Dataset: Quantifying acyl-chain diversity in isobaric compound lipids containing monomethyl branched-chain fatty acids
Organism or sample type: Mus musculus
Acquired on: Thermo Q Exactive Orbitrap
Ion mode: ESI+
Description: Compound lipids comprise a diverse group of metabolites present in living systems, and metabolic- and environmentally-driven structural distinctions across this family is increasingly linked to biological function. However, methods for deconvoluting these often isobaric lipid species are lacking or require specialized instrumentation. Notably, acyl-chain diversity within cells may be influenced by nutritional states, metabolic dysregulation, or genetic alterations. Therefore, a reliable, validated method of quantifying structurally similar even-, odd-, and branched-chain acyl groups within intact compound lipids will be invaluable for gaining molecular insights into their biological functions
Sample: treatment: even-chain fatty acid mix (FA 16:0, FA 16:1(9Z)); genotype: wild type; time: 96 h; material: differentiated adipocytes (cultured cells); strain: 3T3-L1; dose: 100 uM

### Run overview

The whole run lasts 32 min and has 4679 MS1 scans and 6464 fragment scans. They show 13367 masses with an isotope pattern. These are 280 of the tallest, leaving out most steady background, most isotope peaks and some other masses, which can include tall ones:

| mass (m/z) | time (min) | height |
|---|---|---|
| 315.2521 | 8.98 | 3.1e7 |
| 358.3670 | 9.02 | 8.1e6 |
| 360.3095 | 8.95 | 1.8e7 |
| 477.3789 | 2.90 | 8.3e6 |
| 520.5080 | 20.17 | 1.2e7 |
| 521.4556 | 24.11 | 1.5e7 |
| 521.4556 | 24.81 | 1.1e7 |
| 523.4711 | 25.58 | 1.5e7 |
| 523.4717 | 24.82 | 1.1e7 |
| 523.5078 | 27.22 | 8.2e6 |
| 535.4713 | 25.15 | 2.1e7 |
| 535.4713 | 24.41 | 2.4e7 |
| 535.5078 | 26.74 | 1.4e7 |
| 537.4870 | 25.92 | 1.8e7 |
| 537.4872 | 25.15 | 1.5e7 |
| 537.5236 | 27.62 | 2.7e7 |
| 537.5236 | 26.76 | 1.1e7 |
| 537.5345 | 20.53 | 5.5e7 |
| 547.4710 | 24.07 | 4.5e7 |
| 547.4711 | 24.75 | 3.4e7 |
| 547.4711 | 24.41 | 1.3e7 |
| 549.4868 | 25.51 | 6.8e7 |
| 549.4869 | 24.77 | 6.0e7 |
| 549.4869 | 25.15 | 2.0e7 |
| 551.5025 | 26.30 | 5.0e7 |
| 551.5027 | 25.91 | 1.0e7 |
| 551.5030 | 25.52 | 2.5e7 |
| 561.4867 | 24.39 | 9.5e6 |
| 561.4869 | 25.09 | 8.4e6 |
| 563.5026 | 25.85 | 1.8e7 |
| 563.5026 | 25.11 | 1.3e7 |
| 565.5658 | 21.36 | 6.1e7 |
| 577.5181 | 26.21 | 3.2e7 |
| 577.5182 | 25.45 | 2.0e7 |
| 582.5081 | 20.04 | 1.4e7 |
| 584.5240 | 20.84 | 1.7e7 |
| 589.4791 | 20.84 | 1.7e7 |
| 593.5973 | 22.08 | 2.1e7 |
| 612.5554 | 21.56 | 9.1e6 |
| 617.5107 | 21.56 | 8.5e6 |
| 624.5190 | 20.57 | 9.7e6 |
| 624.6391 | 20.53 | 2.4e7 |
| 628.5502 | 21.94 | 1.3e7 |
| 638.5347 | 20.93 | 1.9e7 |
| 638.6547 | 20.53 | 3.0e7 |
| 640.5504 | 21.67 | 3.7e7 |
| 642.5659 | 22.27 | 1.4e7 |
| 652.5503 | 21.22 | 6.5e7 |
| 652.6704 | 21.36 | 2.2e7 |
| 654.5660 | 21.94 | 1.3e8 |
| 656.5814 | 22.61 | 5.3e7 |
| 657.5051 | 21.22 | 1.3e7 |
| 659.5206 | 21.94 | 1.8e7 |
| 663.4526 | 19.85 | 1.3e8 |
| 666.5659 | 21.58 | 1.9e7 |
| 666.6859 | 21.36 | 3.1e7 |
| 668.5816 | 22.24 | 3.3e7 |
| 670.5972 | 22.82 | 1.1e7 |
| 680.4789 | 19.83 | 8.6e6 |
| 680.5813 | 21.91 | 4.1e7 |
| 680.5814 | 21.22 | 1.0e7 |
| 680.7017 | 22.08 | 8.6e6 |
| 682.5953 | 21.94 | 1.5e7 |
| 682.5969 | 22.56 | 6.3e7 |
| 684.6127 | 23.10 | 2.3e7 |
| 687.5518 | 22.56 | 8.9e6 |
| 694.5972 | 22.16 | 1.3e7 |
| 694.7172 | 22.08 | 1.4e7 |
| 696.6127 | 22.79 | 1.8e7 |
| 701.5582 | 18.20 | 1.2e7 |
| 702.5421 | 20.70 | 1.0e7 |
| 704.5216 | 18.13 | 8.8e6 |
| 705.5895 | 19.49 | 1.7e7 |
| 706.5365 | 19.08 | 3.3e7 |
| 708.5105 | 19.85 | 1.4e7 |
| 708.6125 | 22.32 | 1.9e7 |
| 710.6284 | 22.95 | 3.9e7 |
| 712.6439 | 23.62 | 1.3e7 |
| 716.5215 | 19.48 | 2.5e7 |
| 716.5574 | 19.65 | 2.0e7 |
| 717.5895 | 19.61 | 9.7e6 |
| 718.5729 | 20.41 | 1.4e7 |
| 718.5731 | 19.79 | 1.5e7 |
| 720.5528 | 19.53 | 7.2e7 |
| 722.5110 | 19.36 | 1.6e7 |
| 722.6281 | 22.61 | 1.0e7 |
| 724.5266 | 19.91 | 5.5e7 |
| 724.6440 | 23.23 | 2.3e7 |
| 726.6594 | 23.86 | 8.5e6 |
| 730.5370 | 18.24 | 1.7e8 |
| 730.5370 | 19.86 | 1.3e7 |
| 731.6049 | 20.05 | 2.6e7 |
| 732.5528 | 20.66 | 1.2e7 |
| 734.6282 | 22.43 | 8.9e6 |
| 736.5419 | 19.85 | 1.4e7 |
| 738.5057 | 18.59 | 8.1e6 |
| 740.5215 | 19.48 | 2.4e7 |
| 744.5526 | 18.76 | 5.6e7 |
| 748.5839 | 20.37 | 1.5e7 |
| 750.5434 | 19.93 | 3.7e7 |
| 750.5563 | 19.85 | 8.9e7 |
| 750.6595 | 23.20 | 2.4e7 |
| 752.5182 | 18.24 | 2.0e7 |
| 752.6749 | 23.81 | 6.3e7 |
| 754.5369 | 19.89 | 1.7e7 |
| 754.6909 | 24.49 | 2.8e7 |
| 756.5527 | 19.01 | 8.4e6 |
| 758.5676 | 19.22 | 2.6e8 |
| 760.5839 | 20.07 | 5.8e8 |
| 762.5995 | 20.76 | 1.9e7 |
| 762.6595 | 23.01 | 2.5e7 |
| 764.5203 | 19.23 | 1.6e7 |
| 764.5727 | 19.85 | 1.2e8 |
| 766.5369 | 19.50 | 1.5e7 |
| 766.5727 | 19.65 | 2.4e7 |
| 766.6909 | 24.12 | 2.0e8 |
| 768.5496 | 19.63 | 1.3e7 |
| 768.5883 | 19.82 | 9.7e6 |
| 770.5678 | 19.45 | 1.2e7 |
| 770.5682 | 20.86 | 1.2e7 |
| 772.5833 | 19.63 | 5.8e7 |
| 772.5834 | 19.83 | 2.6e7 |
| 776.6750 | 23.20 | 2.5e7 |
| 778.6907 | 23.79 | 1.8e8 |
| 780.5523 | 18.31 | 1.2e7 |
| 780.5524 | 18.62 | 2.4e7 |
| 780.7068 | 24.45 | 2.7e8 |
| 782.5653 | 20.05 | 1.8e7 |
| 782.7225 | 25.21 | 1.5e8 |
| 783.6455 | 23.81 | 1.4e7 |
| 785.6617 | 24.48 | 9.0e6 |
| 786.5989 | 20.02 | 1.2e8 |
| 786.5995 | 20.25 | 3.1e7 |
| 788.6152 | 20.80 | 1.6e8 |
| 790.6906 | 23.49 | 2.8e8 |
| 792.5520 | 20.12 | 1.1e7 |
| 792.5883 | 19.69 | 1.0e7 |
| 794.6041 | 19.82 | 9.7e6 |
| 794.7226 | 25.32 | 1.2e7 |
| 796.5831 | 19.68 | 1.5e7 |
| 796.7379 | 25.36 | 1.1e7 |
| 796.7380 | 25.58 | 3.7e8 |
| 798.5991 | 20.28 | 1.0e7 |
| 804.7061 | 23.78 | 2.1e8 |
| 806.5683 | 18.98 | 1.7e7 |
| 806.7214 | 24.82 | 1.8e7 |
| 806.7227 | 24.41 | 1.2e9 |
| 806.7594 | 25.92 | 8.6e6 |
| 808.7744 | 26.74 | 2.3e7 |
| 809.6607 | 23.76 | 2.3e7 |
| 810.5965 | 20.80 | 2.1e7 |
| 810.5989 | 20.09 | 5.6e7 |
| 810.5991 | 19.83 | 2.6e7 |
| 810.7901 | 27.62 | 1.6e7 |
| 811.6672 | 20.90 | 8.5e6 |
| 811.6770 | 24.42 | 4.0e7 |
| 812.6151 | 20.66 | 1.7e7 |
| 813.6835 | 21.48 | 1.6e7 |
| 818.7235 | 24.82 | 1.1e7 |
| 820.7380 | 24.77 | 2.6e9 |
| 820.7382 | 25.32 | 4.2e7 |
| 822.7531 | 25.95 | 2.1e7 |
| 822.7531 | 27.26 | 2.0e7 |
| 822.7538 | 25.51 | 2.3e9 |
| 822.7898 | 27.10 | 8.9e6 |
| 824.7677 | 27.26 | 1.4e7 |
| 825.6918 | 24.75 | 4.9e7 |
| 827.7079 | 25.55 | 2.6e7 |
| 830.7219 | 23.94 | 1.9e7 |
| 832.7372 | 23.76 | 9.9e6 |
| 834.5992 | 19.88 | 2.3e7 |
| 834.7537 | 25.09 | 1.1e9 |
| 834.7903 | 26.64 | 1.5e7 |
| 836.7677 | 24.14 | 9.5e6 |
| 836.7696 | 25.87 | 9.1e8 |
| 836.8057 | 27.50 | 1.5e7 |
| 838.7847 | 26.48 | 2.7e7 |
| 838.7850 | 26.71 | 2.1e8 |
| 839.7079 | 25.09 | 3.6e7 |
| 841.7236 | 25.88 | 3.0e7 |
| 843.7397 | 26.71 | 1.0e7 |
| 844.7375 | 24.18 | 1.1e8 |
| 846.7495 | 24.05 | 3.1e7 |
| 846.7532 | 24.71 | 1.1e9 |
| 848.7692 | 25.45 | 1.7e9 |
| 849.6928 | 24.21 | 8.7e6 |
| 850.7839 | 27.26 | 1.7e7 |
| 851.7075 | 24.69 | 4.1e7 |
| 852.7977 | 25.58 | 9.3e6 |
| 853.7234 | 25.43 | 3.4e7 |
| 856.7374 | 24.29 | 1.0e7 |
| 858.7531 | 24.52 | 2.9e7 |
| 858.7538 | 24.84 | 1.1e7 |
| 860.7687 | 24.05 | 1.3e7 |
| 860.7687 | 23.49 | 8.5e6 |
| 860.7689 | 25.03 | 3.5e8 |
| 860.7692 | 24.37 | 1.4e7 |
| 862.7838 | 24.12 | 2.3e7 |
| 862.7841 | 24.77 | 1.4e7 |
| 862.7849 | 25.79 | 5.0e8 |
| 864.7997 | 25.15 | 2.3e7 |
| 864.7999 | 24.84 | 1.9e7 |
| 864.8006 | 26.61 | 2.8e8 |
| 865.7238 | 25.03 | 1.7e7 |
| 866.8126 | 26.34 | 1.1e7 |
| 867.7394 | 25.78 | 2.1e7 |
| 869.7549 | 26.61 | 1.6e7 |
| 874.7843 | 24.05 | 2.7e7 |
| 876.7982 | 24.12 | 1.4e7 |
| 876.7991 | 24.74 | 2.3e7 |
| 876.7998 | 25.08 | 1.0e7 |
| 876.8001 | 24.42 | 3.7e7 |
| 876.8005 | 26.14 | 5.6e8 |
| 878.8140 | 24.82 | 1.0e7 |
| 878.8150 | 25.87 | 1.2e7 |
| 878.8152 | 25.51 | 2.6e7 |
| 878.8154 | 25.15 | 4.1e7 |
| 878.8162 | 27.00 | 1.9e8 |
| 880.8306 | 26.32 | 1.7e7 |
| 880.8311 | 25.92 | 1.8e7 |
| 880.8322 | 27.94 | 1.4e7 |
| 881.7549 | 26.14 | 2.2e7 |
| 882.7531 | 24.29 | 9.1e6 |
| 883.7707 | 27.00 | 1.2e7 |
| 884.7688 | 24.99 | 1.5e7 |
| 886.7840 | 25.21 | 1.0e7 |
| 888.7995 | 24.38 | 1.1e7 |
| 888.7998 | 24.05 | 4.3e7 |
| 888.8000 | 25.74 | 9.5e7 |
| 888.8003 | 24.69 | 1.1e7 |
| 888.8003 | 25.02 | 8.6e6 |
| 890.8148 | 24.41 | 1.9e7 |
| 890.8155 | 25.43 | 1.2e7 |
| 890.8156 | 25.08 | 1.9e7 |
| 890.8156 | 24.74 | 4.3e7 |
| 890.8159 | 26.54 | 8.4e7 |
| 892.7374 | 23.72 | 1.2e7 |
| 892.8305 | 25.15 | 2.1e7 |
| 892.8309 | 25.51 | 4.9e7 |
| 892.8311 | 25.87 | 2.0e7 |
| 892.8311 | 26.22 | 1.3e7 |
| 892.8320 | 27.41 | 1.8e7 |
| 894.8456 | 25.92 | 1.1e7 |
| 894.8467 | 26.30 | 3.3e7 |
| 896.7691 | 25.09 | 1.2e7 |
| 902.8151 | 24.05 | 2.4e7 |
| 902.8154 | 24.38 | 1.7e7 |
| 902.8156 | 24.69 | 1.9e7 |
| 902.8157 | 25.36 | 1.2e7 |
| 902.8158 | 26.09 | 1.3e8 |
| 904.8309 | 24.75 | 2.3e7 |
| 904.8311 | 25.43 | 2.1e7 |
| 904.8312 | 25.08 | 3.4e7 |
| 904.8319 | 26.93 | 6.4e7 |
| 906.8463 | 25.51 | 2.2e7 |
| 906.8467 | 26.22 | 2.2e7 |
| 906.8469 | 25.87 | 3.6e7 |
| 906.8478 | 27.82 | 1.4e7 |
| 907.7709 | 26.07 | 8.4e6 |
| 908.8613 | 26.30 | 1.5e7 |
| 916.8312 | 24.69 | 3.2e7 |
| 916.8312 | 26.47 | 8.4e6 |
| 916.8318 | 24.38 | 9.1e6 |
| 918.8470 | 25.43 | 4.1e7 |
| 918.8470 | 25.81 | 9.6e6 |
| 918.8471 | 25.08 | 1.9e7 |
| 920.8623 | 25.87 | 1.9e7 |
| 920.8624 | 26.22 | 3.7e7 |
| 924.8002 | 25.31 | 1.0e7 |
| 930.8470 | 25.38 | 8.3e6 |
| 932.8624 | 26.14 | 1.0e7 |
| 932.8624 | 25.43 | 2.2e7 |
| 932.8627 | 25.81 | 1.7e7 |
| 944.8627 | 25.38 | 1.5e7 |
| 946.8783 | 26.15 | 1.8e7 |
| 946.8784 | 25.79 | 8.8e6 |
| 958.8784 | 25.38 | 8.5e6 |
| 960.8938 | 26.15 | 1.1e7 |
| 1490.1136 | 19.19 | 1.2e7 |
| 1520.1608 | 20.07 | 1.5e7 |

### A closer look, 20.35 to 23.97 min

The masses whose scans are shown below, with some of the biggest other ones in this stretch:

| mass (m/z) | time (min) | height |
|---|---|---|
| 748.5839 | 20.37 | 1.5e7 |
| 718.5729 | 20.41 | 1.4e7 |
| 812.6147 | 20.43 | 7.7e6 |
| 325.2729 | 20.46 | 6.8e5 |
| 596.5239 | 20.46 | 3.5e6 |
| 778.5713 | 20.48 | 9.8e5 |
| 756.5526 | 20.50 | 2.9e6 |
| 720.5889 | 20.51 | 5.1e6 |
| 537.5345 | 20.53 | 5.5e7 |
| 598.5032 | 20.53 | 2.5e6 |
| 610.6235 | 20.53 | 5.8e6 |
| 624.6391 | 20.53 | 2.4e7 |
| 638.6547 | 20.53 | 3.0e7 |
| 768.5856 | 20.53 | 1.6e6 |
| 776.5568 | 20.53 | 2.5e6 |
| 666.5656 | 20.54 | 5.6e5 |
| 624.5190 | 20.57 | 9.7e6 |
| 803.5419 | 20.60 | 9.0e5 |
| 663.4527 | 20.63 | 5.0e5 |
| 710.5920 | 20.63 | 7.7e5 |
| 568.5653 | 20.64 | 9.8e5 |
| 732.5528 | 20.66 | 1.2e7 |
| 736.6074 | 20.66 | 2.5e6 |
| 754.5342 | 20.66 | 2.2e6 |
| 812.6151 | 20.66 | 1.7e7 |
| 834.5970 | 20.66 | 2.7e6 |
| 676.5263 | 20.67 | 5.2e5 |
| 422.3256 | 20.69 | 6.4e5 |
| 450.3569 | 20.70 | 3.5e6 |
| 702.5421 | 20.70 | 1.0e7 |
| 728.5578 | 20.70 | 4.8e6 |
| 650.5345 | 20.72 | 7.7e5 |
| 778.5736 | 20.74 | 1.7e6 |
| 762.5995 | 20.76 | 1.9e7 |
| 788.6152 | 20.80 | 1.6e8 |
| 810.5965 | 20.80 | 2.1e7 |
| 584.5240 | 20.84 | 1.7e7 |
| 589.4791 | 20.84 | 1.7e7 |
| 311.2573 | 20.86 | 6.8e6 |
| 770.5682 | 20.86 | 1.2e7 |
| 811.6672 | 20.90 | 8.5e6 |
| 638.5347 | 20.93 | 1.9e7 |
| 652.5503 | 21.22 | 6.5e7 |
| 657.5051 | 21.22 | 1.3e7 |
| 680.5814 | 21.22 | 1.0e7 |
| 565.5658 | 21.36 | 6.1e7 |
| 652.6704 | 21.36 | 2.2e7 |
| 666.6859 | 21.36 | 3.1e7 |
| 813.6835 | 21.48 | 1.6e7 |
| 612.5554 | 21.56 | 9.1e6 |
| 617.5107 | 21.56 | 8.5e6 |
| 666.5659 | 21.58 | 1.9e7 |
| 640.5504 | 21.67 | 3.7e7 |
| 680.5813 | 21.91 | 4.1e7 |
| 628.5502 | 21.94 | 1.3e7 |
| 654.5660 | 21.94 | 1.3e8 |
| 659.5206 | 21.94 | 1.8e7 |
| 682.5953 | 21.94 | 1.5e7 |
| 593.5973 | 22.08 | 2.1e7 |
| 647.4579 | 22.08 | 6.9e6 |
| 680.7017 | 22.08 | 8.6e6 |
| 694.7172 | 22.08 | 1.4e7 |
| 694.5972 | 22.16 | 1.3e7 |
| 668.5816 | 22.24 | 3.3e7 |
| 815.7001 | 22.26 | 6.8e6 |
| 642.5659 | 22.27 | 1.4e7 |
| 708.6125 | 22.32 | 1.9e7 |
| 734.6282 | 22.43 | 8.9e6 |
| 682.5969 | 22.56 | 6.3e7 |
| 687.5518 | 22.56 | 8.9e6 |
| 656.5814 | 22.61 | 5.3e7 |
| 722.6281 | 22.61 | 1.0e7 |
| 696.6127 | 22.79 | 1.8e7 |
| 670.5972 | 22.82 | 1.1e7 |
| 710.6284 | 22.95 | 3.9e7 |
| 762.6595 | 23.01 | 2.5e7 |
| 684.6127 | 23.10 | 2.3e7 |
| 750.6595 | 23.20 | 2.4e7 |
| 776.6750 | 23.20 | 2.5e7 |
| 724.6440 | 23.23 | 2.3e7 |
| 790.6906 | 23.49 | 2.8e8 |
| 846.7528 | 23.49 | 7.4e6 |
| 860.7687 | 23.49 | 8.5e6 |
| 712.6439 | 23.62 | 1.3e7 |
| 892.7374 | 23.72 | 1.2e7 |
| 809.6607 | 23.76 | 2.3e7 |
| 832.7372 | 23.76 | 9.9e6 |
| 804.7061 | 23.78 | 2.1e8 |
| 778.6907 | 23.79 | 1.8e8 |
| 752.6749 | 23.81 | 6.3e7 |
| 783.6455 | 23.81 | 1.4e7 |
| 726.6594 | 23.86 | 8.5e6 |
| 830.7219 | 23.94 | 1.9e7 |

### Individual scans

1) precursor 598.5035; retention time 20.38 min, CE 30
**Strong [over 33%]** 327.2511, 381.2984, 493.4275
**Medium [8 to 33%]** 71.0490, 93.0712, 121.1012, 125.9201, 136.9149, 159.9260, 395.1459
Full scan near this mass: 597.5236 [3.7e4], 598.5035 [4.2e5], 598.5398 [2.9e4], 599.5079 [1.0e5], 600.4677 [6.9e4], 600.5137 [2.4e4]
Tentative composition C35H68NO6+.
Peaks:
71.0490 C4H7O+
121.1012 C9H13+
327.2511 C19H35O4+
381.2984 C23H41O4+
493.4275 C34H55NO+•

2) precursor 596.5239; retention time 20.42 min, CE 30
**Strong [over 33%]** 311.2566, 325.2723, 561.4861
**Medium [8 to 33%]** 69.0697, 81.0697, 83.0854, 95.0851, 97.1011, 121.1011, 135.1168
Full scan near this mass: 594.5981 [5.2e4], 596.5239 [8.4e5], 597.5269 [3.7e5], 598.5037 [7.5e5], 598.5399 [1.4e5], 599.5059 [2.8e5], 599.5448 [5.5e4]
Fragments are those of a diacylglycerol. Mass fits DG 16:1_17:1, C36H66O5, as [M+NH4]+.
Peaks:
69.0697 C5H9+
81.0697 C6H9+
83.0854 C6H11+
95.0851 C7H11+
97.1011 C7H13+
121.1011 C9H13+
135.1168 C10H15+
311.2566 C19H35O3+
325.2723 C20H37O3+
561.4861 C36H65O4+

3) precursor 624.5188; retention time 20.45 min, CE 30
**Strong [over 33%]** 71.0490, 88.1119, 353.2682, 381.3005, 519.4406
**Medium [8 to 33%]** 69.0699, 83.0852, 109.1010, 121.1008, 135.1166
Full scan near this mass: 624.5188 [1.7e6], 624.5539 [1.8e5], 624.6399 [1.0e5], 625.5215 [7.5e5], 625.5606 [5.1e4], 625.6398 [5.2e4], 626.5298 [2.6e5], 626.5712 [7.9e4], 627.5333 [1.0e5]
The ion is C37H70NO6+. Likely class: Glycerolipids.
Peaks:
69.0699 C5H9+
71.0490 C4H7O+
83.0852 C6H11+
109.1010 C8H13+
121.1008 C9H13+
135.1166 C10H15+
353.2682 C21H37O4+
519.4406 C33H59O4+

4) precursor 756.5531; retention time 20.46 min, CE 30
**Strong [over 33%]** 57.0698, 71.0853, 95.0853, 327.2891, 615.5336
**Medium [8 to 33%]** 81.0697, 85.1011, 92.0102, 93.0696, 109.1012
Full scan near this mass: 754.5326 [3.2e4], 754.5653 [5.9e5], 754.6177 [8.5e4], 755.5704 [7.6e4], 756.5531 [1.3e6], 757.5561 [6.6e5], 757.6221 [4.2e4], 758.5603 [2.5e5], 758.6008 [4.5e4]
PE 37:3, C42H78NO8P, [M+H]+; phosphatidylethanolamine by its class-specific fragments.
Peaks:
57.0698 C4H9+
71.0853 C5H11+
81.0697 C6H9+
85.1011 C6H13+
93.0696 C7H9+
95.0853 C7H11+
109.1012 C8H13+
327.2891 C20H39O3+
615.5336 C40H71O4+

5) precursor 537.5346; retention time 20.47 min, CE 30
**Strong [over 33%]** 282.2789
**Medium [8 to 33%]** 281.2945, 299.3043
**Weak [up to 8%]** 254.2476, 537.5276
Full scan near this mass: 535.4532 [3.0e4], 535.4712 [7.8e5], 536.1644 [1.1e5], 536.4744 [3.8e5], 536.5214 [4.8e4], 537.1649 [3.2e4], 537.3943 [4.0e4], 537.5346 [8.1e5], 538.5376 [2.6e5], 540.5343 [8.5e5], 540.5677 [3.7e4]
[M+H]+ of C34H68N2O2; a weak lead is N-[2-(hexadecanoylamino)ethyl]hexadecanamide, CCCCCCCCCCCCCCCC(=O)NCCNC(=O)CCCCCCCCCCCCCCC or something close to it. Likely class: Fatty Acyls.
Peaks:
281.2945 C18H37N2+
282.2789 C18H36NO+
299.3043 C18H39N2O+
537.5276 C34H69N2O2+ (precursor)

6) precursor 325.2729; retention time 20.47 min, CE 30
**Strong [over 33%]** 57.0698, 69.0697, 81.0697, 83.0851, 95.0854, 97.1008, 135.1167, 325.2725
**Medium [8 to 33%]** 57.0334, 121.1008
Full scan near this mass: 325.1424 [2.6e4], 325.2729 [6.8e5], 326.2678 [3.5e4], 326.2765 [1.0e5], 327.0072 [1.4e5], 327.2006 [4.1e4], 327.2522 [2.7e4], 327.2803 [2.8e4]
Comes out with scan 2, whose fragments include this mass, so it may be a piece broken off in the ion source. Going by this scan only: Ion C20H37O3+, likely [M+H-H2O]+ of C20H38O4; structure open. Likely class: Glycerolipids.
Peaks:
57.0334 C3H5O+
57.0698 C4H9+
69.0697 C5H9+
81.0697 C6H9+
83.0851 C6H11+
95.0854 C7H11+
97.1008 C7H13+
121.1008 C9H13+
135.1167 C10H15+
325.2725 C20H37O3+ (precursor)

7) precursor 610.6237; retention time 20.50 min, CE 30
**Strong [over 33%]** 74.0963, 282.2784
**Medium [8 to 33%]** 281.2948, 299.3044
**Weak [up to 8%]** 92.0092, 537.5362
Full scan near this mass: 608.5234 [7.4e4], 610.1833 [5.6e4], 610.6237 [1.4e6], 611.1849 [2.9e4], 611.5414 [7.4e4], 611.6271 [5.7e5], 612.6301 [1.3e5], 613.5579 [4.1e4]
Best formula C38H79N3O2 as [M+H]+; not identified further.
Peaks:
74.0963 C4H12N+
281.2948 C18H37N2+
282.2784 C18H36NO+
299.3044 C18H39N2O+

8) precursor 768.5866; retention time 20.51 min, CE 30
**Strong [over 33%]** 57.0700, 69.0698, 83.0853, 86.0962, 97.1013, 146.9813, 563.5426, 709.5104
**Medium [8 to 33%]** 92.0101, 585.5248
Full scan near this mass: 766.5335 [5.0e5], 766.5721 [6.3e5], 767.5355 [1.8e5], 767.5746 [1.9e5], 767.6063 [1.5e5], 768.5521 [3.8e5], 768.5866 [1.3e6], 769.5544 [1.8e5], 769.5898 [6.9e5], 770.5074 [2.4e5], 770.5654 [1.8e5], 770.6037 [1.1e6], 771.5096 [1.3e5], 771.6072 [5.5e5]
Tentative composition C42H84NNaO7P+.
Peaks:
57.0700 C4H9+
69.0698 C5H9+
83.0853 C6H11+
86.0962 C5H12N+
92.0101 C3H3NNaO+
97.1013 C7H13+
146.9813 C2H5NaO4P+
563.5426 C40H69N+•
709.5104 C39H75NaO7P+

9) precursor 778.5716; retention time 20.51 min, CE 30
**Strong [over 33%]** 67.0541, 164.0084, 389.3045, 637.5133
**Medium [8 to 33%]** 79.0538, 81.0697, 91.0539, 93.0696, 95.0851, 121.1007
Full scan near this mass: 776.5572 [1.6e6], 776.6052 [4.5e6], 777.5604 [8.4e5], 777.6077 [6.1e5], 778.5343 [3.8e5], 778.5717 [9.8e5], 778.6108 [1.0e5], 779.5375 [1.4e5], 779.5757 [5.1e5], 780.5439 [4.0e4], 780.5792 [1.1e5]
Tentative composition C45H81NO7P+. This scan alone may not settle the call.
Peaks:
67.0541 C5H7+
79.0538 C6H7+
81.0697 C6H9+
91.0539 C7H7+
93.0696 C7H9+
95.0851 C7H11+
121.1007 C9H13+
389.3045 C25H41O3+
637.5133 C35H74O7P+

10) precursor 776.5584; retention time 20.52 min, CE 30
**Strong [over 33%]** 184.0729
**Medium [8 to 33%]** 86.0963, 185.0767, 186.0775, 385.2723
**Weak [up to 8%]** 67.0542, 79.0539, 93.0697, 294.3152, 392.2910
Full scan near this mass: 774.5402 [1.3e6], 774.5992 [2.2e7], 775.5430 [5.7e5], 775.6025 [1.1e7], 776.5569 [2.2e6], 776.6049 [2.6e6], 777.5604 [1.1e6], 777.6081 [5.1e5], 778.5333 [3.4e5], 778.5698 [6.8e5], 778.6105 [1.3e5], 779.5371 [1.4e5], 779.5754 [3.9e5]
The ion is C45H79NO7P+.
Peaks:
67.0542 C5H7+
79.0539 C6H7+
86.0963 C5H12N+
93.0697 C7H9+
184.0729 C5H15NO4P+
294.3152 C20H40N+
385.2723 C25H37O3+
392.2910 C20H43NO4P+

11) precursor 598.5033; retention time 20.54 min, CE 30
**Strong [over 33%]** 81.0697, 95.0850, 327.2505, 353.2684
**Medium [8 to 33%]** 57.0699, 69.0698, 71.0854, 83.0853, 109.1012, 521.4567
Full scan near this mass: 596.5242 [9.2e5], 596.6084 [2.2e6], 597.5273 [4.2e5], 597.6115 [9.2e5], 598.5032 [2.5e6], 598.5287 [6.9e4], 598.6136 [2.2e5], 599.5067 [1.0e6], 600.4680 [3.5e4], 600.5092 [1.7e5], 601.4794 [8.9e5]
The ion is C35H68NO6+.
Peaks:
57.0699 C4H9+
69.0698 C5H9+
71.0854 C5H11+
81.0697 C6H9+
83.0853 C6H11+
95.0850 C7H11+
109.1012 C8H13+
353.2684 C21H37O4+
521.4567 C33H61O4+

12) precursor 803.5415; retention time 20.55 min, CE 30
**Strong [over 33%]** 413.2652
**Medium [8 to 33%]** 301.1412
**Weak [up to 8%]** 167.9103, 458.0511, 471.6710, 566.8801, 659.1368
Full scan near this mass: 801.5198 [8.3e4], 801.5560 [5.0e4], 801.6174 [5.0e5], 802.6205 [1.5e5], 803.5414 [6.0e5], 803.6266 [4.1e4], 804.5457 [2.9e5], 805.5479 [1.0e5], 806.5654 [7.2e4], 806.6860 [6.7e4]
Tentative composition C48H76NaO8+.
Peaks:
301.1412 C16H22NaO4+
413.2652 C24H38NaO4+

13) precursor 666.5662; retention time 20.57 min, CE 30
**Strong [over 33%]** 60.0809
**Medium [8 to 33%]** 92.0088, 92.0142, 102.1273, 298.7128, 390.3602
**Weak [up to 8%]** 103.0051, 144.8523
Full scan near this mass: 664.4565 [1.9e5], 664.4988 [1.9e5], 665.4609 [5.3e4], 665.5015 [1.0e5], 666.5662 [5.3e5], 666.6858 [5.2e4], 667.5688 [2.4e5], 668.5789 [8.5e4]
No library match. No formula scored well. Small ions: 102.1273 C6H16N+, 60.0809 C3H10N+.

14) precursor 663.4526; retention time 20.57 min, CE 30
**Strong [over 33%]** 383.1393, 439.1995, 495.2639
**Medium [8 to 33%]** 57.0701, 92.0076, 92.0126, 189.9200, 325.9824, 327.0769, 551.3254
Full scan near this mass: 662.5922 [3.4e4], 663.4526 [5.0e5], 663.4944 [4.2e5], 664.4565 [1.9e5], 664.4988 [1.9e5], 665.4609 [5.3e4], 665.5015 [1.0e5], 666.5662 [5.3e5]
Likely Tris(2,4-di-tert-butylphenyl)phosphate, CC(C)(C)c1ccc(OP(=O)(Oc2ccc(C(C)(C)C)cc2C(C)(C)C)Oc2ccc(C(C)(C)C)cc2C(C)(C)C)c(C(C)(C)C)c1 or a close isomer (C42H63O4P, [M+H]+). Likely class: Organic phosphoric acids and derivatives.
Peaks:
57.0701 C4H9+
327.0769 C18H16O4P+
383.1393 C22H24O4P+
495.2639 C30H40O4P+
551.3254 C34H48O4P+
Chance of each structure for C42H63O4P [M+H]+:
Tris(2,4-di-tert-butylphenyl)phosphate, CC(C)(C)c1ccc(OP(=O)(Oc2ccc(C(C)(C)C)cc2C(C)(C)C)Oc2ccc(C(C)(C)C)cc2C(C)(C)C)c(C(C)(C)C)c1: 42%
tris(3,5-ditert-butylphenyl) phosphate, CC(C)(C)c1cc(OP(=O)(Oc2cc(C(C)(C)C)cc(C(C)(C)C)c2)Oc2cc(C(C)(C)C)cc(C(C)(C)C)c2)cc(C(C)(C)C)c1: 3%
something else: 55%

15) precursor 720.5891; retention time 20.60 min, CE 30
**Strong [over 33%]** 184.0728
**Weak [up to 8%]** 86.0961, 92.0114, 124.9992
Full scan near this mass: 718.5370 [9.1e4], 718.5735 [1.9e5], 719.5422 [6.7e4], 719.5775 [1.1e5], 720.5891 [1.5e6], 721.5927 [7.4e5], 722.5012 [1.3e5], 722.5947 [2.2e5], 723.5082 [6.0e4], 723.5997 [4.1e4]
Lipid: PC O-32:0 (C40H82NO7P, [M+H]+).
Peaks:
86.0961 C5H12N+
184.0728 C5H15NO4P+

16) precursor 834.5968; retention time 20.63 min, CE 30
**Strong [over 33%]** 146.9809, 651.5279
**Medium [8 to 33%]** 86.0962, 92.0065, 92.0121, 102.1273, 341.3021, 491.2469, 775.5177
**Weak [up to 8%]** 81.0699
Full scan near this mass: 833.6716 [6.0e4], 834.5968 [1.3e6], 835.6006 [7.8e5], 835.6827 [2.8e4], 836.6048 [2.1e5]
[M+Na]+ of PC 38:3, C46H86NO8P. This ion alone may not settle the call.
Peaks:
81.0699 C6H9+
86.0962 C5H12N+
102.1273 C6H16N+
146.9809 C2H5NaO4P+

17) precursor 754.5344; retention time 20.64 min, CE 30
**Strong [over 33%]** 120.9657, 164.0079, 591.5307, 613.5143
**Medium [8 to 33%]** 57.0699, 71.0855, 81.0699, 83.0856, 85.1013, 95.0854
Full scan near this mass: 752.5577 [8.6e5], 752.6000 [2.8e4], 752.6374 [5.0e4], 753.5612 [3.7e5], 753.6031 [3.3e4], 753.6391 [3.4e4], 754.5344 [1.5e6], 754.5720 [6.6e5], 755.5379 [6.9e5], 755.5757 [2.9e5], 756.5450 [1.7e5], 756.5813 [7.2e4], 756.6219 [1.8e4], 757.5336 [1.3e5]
The ion is C40H78NNaO8P+. Likely class: Glycerophospholipids.
Peaks:
57.0699 C4H9+
71.0855 C5H11+
81.0699 C6H9+
83.0856 C6H11+
85.1013 C6H13+
95.0854 C7H11+
164.0079 C2H8NNaO4P+
591.5307 C36H72NaO4+
613.5143 C38H70NaO4+

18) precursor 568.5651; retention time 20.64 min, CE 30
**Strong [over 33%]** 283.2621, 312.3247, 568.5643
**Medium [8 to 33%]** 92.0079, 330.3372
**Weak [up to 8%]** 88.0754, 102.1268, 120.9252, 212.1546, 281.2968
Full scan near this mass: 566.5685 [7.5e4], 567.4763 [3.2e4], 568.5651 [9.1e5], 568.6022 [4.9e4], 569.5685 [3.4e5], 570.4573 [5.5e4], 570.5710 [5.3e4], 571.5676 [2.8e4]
The ion is C36H74NO3+.
Peaks:
283.2621 C18H35O2+
312.3247 C20H42NO+
568.5643 C36H74NO3+ (precursor)

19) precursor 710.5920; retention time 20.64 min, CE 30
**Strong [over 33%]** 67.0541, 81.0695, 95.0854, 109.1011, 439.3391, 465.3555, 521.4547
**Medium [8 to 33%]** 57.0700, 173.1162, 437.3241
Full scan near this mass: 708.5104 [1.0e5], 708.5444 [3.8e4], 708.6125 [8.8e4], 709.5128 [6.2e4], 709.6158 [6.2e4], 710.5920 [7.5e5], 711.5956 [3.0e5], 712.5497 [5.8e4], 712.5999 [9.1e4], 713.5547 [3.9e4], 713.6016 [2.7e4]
Tentative composition C42H80NO7+.
Peaks:
57.0700 C4H9+
67.0541 C5H7+
81.0695 C6H9+
95.0854 C7H11+
109.1011 C8H13+
173.1162 C9H17O3+
437.3241 C26H45O5+
465.3555 C28H49O5+
521.4547 C33H61O4+

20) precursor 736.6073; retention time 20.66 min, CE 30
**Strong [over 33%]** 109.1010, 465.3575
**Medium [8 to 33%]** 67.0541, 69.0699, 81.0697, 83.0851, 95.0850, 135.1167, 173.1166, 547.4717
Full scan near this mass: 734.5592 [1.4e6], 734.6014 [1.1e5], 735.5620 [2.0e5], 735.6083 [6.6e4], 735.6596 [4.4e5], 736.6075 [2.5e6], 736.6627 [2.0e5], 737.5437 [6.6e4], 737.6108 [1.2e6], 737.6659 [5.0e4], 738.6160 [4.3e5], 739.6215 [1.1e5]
The ion is C44H82NO7+. Likely class: Glycerolipids.
Peaks:
67.0541 C5H7+
69.0699 C5H9+
81.0697 C6H9+
83.0851 C6H11+
95.0850 C7H11+
109.1010 C8H13+
135.1167 C10H15+
173.1166 C9H17O3+
465.3575 C28H49O5+
547.4717 C35H63O4+

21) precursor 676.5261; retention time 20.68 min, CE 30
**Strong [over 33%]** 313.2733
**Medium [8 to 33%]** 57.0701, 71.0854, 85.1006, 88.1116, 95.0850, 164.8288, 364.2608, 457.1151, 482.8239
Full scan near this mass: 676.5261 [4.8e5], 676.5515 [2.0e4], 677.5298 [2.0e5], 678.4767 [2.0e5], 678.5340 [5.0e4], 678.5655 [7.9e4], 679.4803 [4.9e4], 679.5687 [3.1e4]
Ion C37H75NO7P+, likely [M+H]+ of C37H74NO7P; structure open. Likely class: Glycerophospholipids.
Peaks:
57.0701 C4H9+
71.0854 C5H11+
85.1006 C6H13+
88.1116 C5H14N+
95.0850 C7H11+
313.2733 C19H37O3+
364.2608 C18H39NO4P+

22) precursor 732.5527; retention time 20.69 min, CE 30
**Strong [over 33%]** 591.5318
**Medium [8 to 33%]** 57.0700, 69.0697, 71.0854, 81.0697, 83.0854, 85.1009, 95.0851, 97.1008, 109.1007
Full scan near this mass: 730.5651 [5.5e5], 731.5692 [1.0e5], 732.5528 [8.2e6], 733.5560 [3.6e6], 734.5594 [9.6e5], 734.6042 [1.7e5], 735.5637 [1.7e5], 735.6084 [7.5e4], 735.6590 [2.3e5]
The ion is C40H79NO8P+. Likely class: Glycerophospholipids.
Peaks:
57.0700 C4H9+
69.0697 C5H9+
71.0854 C5H11+
81.0697 C6H9+
83.0854 C6H11+
85.1009 C6H13+
95.0851 C7H11+
97.1008 C7H13+
109.1007 C8H13+
591.5318 C38H71O4+

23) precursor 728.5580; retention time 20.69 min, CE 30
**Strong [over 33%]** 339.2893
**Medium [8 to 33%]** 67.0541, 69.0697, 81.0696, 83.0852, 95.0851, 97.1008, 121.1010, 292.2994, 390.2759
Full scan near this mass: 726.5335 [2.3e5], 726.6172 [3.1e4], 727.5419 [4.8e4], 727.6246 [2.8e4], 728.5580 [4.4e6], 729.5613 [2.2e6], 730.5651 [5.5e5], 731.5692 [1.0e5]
The ion is C41H79NO7P+. Likely class: Glycerophospholipids.
Peaks:
67.0541 C5H7+
69.0697 C5H9+
81.0696 C6H9+
83.0852 C6H11+
95.0851 C7H11+
97.1008 C7H13+
121.1010 C9H13+
292.2994 C20H38N+
339.2893 C21H39O3+
390.2759 C20H41NO4P+

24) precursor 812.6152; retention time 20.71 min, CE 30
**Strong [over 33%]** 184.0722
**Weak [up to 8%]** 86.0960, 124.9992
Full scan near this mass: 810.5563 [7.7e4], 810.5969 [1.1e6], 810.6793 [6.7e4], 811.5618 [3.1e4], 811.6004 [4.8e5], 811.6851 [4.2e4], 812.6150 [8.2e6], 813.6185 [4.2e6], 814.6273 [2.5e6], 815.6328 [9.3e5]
Comes out with scan 16, and the two masses fit one molecule, C46H86NO8P, as [M+Na]+ there and [M+H]+ here. [M+H]+ of PC 38:3, C46H86NO8P.
Peaks:
86.0960 C5H12N+
184.0722 C5H15NO4P+

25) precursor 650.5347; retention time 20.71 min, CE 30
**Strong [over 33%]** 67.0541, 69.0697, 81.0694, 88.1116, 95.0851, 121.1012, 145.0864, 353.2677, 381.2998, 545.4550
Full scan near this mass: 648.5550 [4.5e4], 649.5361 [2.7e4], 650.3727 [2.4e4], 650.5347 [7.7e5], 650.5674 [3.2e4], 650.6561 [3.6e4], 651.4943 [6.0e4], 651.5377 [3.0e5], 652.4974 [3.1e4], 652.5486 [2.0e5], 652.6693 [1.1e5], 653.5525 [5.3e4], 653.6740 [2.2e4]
The ion is C39H72NO6+. Likely class: Glycerolipids.
Peaks:
67.0541 C5H7+
69.0697 C5H9+
81.0694 C6H9+
95.0851 C7H11+
121.1012 C9H13+
145.0864 C7H13O3+
353.2677 C21H37O4+
381.2998 C23H41O4+
545.4550 C35H61O4+

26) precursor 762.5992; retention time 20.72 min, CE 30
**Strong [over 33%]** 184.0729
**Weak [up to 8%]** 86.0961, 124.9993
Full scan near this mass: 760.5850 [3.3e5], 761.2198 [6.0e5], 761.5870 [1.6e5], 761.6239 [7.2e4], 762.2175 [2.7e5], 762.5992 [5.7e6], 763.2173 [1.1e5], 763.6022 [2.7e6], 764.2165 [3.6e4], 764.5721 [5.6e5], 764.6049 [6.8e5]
[M+H]+ of PC 34:0, C42H84NO8P (rule-based lipid annotation).
Peaks:
86.0961 C5H12N+
184.0729 C5H15NO4P+

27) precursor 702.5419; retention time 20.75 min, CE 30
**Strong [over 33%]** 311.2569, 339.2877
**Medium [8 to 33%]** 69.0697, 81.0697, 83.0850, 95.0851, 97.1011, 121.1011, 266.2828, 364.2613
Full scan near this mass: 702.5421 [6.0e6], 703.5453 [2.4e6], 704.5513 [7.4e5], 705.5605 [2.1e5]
The ion is C39H77NO7P+.
Peaks:
69.0697 C5H9+
81.0697 C6H9+
83.0850 C6H11+
95.0851 C7H11+
97.1011 C7H13+
121.1011 C9H13+
266.2828 C18H36N+
311.2569 C19H35O3+
339.2877 C21H39O3+
364.2613 C18H39NO4P+

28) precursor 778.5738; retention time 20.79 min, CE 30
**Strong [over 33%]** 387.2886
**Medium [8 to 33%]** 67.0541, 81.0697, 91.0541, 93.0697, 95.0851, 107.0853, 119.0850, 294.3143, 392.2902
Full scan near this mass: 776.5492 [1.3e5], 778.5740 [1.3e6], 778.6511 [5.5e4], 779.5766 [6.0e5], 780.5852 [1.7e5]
Ion C45H81NO7P+, likely [M+H]+ of C45H80NO7P; structure open. Likely class: Glycerophospholipids.
Peaks:
67.0541 C5H7+
81.0697 C6H9+
91.0541 C7H7+
93.0697 C7H9+
95.0851 C7H11+
107.0853 C8H11+
119.0850 C9H11+
294.3143 C20H40N+
387.2886 C25H39O3+
392.2902 C20H43NO4P+

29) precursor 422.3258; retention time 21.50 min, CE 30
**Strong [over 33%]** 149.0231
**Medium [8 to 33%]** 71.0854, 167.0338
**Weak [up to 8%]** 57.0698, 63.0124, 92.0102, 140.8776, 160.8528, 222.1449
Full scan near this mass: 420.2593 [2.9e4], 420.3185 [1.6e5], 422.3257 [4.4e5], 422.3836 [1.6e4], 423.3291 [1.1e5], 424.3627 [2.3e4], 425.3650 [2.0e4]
Ion C25H44NO4+, likely [M+NH4]+ of C25H40O4; structure open. Likely class: Benzene and substituted derivatives.
Peaks:
57.0698 C4H9+
71.0854 C5H11+
149.0231 C8H5O3+
167.0338 C8H7O4+

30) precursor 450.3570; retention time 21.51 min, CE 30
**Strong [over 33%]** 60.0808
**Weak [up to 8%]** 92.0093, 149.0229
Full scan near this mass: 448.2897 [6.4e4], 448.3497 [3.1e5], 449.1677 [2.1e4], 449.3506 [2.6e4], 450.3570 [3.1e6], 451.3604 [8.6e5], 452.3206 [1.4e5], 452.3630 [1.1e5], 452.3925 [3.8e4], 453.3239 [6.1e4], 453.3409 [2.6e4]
The ion is C27H48NO4+.
Peaks:
60.0808 C3H10N+
149.0229 C8H5O3+

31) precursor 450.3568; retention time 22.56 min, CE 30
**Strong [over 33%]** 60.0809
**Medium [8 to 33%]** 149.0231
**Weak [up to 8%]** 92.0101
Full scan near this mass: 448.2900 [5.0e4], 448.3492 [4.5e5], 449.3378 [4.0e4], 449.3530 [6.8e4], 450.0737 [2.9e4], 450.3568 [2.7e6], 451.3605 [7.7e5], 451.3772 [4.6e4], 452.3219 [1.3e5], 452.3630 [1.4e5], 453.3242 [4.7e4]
The ion is C27H48NO4+. This scan alone may not settle the call.
Peaks:
60.0809 C3H10N+
149.0231 C8H5O3+

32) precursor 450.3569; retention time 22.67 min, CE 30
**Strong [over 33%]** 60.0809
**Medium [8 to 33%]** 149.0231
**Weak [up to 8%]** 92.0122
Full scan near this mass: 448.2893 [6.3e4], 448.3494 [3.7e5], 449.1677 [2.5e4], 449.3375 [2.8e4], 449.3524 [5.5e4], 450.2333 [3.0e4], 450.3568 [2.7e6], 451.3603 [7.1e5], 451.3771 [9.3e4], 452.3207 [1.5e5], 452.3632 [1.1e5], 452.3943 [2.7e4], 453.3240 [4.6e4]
The ion is C27H48NO4+. This scan alone may not settle the call.
Peaks:
60.0809 C3H10N+
149.0231 C8H5O3+

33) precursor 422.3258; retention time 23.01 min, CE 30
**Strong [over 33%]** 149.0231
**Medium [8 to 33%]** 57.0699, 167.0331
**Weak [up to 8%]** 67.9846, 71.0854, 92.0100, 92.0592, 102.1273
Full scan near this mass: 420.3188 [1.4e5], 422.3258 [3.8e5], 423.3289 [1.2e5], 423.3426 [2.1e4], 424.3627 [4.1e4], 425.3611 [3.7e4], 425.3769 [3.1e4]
Ion C25H44NO4+, likely [M+NH4]+ of C25H40O4; structure open.
Peaks:
57.0699 C4H9+
71.0854 C5H11+
149.0231 C8H5O3+
167.0331 C8H7O4+

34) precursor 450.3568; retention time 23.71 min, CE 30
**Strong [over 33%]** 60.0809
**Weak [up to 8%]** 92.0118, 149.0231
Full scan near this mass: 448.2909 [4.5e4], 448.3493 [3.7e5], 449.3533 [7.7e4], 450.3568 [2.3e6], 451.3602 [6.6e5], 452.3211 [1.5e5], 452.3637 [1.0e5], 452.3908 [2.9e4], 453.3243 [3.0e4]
The ion is C27H48NO4+. This scan alone may not settle the call.
Peaks:
60.0809 C3H10N+
149.0231 C8H5O3+

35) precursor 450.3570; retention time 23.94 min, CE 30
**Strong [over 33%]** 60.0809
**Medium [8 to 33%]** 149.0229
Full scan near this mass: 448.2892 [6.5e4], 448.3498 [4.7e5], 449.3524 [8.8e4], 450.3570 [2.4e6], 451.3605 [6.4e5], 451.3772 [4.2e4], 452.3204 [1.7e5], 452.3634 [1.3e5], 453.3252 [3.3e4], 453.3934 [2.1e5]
The ion is C27H48NO4+.
Peaks:
60.0809 C3H10N+
149.0229 C8H5O3+

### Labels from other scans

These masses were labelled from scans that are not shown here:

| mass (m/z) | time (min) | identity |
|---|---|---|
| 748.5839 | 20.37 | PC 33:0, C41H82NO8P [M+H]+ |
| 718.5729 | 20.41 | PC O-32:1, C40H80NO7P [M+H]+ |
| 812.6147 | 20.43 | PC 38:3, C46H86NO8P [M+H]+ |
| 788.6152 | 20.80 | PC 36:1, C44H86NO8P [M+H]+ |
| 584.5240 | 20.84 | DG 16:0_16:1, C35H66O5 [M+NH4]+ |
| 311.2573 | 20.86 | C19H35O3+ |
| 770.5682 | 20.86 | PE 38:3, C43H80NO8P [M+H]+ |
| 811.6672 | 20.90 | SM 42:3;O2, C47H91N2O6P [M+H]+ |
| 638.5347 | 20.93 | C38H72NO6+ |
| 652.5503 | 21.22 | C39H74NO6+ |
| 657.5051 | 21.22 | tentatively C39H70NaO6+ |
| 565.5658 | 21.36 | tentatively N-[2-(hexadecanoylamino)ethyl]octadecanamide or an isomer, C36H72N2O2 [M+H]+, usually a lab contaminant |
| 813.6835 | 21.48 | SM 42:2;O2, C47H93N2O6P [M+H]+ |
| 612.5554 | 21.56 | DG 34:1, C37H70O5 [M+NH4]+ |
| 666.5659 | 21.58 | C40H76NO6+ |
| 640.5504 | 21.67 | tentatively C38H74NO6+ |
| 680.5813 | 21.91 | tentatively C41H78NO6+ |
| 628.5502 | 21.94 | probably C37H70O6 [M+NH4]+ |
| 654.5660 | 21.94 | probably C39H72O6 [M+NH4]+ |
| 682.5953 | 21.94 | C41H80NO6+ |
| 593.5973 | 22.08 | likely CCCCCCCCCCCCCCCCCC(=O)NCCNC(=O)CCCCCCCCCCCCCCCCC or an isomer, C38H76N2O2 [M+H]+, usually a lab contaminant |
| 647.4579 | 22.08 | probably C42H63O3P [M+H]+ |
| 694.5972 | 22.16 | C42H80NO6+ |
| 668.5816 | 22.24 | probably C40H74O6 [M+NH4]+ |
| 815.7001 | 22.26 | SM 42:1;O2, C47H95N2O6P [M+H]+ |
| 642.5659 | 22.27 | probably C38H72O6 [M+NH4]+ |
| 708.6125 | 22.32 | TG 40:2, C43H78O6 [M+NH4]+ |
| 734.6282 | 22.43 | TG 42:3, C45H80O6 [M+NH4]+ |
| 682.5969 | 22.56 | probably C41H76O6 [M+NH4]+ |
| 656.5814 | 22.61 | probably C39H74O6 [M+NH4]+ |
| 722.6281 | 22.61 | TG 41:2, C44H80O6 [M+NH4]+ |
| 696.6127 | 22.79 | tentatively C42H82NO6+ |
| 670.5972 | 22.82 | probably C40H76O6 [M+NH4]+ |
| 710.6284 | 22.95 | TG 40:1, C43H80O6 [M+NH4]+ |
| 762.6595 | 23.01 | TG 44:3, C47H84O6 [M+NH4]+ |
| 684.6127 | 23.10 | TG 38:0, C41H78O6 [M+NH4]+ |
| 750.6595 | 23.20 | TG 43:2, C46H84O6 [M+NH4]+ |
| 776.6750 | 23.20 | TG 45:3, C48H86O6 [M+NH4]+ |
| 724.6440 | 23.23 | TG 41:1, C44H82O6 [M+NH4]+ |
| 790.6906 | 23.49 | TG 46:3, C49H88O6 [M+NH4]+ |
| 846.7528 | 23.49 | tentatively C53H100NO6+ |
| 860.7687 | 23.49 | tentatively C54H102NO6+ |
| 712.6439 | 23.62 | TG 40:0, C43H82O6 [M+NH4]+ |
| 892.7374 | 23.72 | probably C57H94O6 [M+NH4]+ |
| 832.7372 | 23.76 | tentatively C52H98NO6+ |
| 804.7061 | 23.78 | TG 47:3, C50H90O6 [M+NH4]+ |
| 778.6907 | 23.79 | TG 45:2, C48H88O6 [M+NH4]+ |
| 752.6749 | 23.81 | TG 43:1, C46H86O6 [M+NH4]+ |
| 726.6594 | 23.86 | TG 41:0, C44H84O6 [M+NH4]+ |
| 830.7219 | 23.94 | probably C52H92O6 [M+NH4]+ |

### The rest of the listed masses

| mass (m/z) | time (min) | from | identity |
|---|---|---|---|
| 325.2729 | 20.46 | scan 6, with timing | C20H37O3+, probably an in-source fragment of the molecule that gives 596.5239 (DG 16:1_17:1) |
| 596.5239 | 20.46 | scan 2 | DG 16:1_17:1, C36H66O5 [M+NH4]+ |
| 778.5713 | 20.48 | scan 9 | tentatively C45H81NO7P+ |
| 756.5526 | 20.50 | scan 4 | PE 37:3, C42H78NO8P [M+H]+ |
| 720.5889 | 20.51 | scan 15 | PC O-32:0, C40H82NO7P [M+H]+ |
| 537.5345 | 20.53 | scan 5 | tentatively N-[2-(hexadecanoylamino)ethyl]hexadecanamide or an isomer, C34H68N2O2 [M+H]+, usually a lab contaminant |
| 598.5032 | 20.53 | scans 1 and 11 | tentatively C35H68NO6+ |
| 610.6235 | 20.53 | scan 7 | probably C38H79N3O2 [M+H]+ |
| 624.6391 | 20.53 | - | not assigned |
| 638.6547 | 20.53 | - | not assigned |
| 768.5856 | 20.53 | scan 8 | tentatively C42H84NNaO7P+ |
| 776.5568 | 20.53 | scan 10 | C45H79NO7P+ |
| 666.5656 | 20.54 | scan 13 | not assigned |
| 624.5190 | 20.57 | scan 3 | C37H70NO6+ |
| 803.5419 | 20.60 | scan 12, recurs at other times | tentatively C48H76NaO8+ (perhaps background, or a peak's tail) |
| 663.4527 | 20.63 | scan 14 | likely Tris(2,4-di-tert-butylphenyl)phosphate or an isomer, C42H63O4P [M+H]+, usually a lab contaminant |
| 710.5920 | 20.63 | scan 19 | tentatively C42H80NO7+ |
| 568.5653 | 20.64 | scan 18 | C36H74NO3+ |
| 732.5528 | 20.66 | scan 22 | C40H79NO8P+ |
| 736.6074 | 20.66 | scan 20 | C44H82NO7+ |
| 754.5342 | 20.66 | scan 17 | C40H78NNaO8P+ |
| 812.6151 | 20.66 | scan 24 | PC 38:3, C46H86NO8P [M+H]+ |
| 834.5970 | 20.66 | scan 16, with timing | probably [M+Na]+ of the molecule that gives 812.6151 (PC 38:3) |
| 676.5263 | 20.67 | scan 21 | probably C37H74NO7P [M+H]+ |
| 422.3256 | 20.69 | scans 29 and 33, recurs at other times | probably C25H40O4 [M+NH4]+ (perhaps background, or a peak's tail) |
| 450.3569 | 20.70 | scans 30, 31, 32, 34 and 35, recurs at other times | C27H48NO4+ (perhaps background, or a peak's tail) |
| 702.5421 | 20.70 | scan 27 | C39H77NO7P+ |
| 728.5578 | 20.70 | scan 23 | C41H79NO7P+ |
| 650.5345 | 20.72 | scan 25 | C39H72NO6+ |
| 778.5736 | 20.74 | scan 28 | probably C45H80NO7P [M+H]+ |
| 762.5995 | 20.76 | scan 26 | PC 34:0, C42H84NO8P [M+H]+ |
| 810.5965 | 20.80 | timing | probably [M+Na]+ of the molecule that gives 788.6152 (PC 36:1) |
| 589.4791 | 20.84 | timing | probably [M+Na]+ of the molecule that gives 584.5240 (DG 16:0_16:1) |
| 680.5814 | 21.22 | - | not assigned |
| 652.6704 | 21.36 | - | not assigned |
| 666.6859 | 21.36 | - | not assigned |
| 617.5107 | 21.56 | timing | probably [M+Na]+ of the molecule that gives 612.5554 (DG 34:1) |
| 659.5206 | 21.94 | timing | probably [M+Na]+ of the molecule that gives 654.5660 (C39H72O6) |
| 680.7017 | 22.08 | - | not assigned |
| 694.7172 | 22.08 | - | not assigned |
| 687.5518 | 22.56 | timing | probably [M+Na]+ of the molecule that gives 682.5969 (C41H76O6) |
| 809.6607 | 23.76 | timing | probably [M+Na]+ of the molecule that gives 804.7061 (TG 47:3) |
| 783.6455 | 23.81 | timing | probably [M+Na]+ of the molecule that gives 778.6907 (TG 45:2) |

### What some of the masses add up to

- At 20.46 min, 2 masses probably come from one molecule, DG 16:1_17:1 (C36H66O5): 596.5239 [M+NH4]+ and 325.2729 fragment.
- At 20.66 min, 2 masses probably come from one molecule, PC 38:3 (C46H86NO8P): 812.6151 [M+H]+ and 834.5970 [M+Na]+.
- At 20.80 min, 2 masses probably come from one molecule, PC 36:1 (C44H86NO8P): 788.6152 [M+H]+ and 810.5965 [M+Na]+.
- At 20.84 min, 2 masses probably come from one molecule, DG 16:0_16:1 (C35H66O5): 584.5240 [M+NH4]+ and 589.4791 [M+Na]+.
- At 21.56 min, 2 masses probably come from one molecule, DG 34:1 (C37H70O5): 612.5554 [M+NH4]+ and 617.5107 [M+Na]+.
- At 21.94 min, 2 masses probably come from one molecule, C39H72O6: 654.5660 [M+NH4]+ and 659.5206 [M+Na]+.
- At 22.56 min, 2 masses probably come from one molecule, C41H76O6: 682.5969 [M+NH4]+ and 687.5518 [M+Na]+.
- At 23.78 min, 2 masses probably come from one molecule, TG 47:3 (C50H90O6): 804.7061 [M+NH4]+ and 809.6607 [M+Na]+.
- At 23.79 min, 2 masses probably come from one molecule, TG 45:2 (C48H88O6): 778.6907 [M+NH4]+ and 783.6455 [M+Na]+.